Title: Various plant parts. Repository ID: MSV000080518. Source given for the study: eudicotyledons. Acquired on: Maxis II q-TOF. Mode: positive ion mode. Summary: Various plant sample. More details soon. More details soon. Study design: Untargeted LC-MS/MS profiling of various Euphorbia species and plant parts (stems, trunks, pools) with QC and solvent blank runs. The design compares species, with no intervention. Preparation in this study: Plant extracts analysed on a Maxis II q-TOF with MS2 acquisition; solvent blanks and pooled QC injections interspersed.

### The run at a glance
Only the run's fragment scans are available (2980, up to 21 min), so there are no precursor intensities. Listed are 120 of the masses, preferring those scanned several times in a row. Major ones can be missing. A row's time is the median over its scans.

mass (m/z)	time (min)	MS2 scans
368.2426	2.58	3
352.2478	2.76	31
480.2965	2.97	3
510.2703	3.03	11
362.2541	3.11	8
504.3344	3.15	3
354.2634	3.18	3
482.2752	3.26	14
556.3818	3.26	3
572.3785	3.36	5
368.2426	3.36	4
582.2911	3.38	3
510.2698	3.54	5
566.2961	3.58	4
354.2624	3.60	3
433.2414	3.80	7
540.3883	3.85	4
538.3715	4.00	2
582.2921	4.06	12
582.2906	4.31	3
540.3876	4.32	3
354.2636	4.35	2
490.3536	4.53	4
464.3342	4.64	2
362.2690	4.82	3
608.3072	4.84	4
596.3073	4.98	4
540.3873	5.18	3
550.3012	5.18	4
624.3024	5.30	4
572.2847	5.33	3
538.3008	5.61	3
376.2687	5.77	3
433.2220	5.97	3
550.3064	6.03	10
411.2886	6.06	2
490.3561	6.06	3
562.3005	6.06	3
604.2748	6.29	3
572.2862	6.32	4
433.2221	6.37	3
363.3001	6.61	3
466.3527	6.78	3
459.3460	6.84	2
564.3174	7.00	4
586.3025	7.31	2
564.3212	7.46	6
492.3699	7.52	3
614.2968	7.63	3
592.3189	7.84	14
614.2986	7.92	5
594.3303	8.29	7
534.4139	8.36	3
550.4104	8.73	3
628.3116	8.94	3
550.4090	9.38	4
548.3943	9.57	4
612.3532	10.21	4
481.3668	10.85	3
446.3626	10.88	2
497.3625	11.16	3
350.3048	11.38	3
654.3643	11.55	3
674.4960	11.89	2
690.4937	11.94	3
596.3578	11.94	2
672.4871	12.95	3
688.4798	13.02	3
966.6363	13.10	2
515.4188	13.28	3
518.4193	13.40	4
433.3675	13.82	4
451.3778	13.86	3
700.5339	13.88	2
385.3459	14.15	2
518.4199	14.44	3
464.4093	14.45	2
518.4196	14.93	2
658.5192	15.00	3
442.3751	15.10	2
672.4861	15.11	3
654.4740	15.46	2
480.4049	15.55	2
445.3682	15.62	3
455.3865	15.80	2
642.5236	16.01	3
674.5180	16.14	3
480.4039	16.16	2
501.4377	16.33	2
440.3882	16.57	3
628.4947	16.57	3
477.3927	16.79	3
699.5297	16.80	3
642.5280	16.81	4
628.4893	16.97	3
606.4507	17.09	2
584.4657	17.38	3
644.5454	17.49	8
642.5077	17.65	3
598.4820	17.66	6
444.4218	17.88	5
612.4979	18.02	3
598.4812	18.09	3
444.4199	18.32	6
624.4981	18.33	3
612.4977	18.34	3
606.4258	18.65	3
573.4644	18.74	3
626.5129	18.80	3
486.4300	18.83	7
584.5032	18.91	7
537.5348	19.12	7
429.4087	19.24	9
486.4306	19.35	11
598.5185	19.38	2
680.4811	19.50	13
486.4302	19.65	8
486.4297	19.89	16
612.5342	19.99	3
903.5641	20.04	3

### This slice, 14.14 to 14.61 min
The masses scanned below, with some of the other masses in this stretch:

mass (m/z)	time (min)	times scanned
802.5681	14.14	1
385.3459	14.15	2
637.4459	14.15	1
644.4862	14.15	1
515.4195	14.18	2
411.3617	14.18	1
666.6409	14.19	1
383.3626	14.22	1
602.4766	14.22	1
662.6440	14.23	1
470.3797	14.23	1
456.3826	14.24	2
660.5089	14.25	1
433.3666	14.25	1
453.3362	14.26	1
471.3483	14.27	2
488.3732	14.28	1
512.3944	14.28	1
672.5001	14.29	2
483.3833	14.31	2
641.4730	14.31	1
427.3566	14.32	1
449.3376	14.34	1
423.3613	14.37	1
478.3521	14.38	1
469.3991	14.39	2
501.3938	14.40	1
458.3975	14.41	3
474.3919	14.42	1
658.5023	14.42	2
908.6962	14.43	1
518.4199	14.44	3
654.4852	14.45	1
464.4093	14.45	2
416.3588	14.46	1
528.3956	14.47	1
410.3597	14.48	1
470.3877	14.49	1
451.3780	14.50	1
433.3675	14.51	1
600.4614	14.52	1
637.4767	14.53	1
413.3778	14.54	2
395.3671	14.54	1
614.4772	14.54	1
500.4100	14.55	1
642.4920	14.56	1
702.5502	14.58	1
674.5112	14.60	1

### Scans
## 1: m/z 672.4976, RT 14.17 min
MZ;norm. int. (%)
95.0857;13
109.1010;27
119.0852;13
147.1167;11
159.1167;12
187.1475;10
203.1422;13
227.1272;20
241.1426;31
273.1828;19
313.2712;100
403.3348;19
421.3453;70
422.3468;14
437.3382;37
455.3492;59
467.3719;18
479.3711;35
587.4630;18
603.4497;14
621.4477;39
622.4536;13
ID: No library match. Ranked ion formulas (unconfirmed): C37H71NO7P+ 0.32; C44H66NO4+ 0.12.

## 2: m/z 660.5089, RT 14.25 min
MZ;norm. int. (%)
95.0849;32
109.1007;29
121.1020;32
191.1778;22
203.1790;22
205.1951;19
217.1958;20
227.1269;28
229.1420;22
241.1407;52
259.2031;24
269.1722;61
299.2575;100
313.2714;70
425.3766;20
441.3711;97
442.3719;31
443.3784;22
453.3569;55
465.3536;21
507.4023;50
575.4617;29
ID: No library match. No formula scored well.

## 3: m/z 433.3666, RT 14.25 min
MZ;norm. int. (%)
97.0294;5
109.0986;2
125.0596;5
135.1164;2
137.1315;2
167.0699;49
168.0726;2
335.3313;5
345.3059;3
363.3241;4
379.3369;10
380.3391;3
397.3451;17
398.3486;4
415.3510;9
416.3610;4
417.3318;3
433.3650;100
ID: Ion C28H49O3+, likely [M+H]+ of C28H48O3; structure open. (p = 0.81)

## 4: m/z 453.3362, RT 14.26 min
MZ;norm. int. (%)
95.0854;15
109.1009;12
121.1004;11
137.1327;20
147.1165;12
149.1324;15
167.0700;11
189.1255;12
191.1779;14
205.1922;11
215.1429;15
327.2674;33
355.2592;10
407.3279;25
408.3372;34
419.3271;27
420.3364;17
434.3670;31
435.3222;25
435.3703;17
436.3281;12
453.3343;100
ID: Composition C30H45O3+; not identified further. A better scan would help confirm this. (p = 0.93)

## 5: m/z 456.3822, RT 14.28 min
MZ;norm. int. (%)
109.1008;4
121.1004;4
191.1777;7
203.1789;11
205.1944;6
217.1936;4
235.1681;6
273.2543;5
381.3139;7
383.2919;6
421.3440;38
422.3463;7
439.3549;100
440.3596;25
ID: Ion C30H50NO2+, likely [M+NH4]+ of C30H46O2; structure open. (p = 0.94)

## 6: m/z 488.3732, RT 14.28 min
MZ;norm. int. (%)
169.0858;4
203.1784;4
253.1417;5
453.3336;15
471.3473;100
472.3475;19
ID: Ion C30H50NO4+, likely [M+NH4]+ of C30H46O4; structure open. (p = 0.94)

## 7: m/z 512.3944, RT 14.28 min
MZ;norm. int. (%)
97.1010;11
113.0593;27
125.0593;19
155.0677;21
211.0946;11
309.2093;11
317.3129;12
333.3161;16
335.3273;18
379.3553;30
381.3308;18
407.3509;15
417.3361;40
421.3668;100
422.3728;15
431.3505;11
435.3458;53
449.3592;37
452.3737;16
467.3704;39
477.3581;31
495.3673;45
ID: Ion C29H54NO6+, likely [M+NH4]+ of C29H50O6; structure open. A better scan would help confirm this. (p = 0.80)

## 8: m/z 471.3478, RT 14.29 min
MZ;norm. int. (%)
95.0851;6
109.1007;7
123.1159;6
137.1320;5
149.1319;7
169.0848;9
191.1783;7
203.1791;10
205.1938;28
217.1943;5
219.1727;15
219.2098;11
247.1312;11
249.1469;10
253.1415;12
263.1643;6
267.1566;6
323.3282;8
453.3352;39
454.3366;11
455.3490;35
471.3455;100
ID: Ion formula probably C30H47O4+. (p = 0.81)

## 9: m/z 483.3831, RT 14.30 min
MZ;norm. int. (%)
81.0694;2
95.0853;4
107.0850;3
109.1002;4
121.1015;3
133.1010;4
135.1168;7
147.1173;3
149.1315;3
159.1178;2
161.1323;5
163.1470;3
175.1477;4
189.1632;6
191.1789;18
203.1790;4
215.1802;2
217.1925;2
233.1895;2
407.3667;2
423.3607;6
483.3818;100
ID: Composition C32H51O3+; not identified further. (p = 1.00)

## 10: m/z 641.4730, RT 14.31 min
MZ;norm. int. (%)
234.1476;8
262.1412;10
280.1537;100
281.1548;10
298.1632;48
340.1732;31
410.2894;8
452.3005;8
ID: Ion formula probably C35H65N2O8+. (p = 0.53)

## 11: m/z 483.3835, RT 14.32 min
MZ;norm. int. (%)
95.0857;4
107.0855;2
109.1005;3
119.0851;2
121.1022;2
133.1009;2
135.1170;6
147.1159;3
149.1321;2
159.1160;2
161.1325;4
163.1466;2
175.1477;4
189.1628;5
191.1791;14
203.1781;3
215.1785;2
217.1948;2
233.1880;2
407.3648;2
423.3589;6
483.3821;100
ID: Composition C32H51O3+; not identified further. (p = 1.00) Likely class: Prenol lipids.

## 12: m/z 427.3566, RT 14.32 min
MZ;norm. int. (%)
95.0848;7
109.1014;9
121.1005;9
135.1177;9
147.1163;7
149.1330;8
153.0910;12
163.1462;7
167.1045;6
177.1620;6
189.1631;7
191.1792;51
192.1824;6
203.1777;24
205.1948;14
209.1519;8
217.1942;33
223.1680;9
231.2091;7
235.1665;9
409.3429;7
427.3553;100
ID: Composition C29H47O2+; not identified further. (p = 1.00)

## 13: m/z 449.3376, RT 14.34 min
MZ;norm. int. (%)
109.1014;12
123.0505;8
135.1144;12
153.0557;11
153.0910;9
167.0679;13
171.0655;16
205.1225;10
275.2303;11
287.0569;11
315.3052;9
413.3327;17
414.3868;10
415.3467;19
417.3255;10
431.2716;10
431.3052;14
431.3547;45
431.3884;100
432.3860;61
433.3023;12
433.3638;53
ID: Composition C29H46NaO2+; not identified further. This ion alone may not settle the call. Much of the strong signal is not assigned to this ion.

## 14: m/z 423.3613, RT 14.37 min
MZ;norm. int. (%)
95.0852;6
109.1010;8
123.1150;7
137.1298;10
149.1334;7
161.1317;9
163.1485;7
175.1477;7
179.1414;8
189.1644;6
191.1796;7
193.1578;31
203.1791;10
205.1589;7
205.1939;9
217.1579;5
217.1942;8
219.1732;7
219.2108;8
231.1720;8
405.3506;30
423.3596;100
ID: Composition C30H47O+; not identified further. (p = 1.00)

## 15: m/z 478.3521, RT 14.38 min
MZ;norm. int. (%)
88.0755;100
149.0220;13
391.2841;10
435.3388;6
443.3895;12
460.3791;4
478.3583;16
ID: Ion formula probably C28H48NO5+. (p = 0.61).
Possible structures for C28H47NO5 [M+H]+ (probability):
- CC(CCC(=O)N(CCO)CCO)C1CCC2C3C(=O)CC4CC(O)CCC4(C)C3CCC12C (in silico), p=0.10
- something else, p=0.90

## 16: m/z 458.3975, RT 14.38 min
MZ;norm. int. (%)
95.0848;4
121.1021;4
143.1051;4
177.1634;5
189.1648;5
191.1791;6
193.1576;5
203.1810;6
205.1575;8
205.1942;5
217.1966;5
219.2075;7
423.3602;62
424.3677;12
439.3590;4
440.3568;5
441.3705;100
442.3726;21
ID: Ion C30H52NO2+, likely [M+NH4]+ of C30H48O2; structure open. (p = 0.96)

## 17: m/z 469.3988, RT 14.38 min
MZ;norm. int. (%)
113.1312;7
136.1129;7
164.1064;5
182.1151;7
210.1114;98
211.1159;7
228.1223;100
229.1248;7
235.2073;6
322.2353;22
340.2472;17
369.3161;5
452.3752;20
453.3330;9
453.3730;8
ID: Ion C27H53N2O4+, likely [M+NH4]+ of C27H49NO4; structure open. (p = 0.75)

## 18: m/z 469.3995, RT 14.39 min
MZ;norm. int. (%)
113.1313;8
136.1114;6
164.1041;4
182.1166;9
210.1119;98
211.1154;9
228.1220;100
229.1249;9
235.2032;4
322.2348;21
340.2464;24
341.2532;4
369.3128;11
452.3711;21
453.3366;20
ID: Ion formula probably C27H53N2O4+. (p = 0.75)

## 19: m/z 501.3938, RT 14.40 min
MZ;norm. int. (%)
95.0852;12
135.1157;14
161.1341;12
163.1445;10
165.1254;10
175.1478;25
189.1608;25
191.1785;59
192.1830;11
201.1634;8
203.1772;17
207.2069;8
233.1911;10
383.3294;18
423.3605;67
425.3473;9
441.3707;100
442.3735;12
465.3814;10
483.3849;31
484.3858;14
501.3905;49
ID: Composition C32H53O4+; not identified further. (p = 1.00) Likely class: Prenol lipids.

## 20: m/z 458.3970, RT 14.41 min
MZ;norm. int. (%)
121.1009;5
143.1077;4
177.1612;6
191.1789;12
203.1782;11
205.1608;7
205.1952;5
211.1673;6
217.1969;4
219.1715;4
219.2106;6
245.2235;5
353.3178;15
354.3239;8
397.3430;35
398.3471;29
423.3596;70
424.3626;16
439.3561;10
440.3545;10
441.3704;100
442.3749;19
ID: Ion C30H52NO2+, likely [M+NH4]+ of C30H48O2; structure open. A better scan would help confirm this. (p = 0.92)

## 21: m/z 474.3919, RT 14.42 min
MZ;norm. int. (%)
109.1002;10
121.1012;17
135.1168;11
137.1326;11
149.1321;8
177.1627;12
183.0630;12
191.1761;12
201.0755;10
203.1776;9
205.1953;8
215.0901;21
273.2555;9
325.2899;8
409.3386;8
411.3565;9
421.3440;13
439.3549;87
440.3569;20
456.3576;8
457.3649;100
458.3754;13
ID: Ion C30H52NO3+, likely [M+NH4]+ of C30H48O3; structure open. (p = 0.95)

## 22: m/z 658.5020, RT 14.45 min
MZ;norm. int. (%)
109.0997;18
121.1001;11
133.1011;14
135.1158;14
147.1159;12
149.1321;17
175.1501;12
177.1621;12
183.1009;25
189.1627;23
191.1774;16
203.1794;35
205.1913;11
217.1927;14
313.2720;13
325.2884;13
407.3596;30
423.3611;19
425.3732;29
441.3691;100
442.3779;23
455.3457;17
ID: Ion C40H68NO6+, likely [M+NH4]+ of C40H64O6; structure open. (p = 0.91)

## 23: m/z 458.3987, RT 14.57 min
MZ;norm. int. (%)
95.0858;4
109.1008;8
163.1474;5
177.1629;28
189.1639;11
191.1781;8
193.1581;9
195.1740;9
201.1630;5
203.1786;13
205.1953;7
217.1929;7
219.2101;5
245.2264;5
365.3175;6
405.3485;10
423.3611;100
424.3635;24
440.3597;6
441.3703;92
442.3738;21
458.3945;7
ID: Ion C30H52NO2+, likely [M+NH4]+ of C30H48O2; structure open. (p = 0.97)

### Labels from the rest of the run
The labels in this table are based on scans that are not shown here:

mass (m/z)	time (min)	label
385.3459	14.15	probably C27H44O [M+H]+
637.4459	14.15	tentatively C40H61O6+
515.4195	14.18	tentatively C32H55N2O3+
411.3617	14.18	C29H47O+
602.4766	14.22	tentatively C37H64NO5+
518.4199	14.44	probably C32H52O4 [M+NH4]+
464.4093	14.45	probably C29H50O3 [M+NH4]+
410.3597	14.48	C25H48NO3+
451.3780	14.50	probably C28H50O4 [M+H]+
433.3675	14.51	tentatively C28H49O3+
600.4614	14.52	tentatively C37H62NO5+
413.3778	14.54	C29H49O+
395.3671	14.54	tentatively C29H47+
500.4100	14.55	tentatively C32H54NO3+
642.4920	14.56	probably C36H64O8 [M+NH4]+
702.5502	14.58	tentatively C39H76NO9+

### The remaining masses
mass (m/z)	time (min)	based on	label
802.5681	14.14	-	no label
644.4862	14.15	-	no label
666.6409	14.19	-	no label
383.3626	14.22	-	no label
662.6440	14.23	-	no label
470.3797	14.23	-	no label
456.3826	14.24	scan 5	probably C30H46O2 [M+NH4]+
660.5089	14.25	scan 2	no label
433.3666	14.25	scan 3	probably C28H48O3 [M+H]+
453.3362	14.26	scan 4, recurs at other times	probably C30H45O3+ (perhaps background, or a peak's tail)
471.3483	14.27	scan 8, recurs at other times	tentatively C30H47O4+ (perhaps background, or a peak's tail)
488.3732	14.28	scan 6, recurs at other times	probably C30H46O4 [M+NH4]+ (perhaps background, or a peak's tail)
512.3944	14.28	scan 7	probably C29H50O6 [M+NH4]+
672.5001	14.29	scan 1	no label
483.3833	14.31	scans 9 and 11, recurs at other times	C32H51O3+ (perhaps background, or a peak's tail)
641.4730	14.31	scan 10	tentatively C35H65N2O8+
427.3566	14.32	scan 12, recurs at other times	C29H47O2+ (perhaps background, or a peak's tail)
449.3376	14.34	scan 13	probably C29H46NaO2+ (the spectrum may be mixed)
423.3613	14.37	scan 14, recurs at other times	C30H47O+ (perhaps background, or a peak's tail)
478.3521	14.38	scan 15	tentatively C28H48NO5+
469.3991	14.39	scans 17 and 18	probably C27H49NO4 [M+NH4]+
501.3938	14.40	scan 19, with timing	probably [M+H]+ of the molecule that gives 518.4199 (C32H52O4)
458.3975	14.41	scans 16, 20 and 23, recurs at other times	probably C30H48O2 [M+NH4]+ (perhaps background, or a peak's tail)
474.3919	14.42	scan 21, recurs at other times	probably C30H48O3 [M+NH4]+ (perhaps background, or a peak's tail)
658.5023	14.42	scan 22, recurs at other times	probably C40H64O6 [M+NH4]+ (perhaps background, or a peak's tail)
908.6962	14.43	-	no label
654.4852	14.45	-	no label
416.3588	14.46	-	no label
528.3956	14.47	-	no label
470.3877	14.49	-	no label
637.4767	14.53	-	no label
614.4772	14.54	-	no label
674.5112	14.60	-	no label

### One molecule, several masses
- At 14.44 min, 2 masses probably come from one molecule, C32H52O4: 518.4199 [M+NH4]+ and 501.3938 [M+H]+.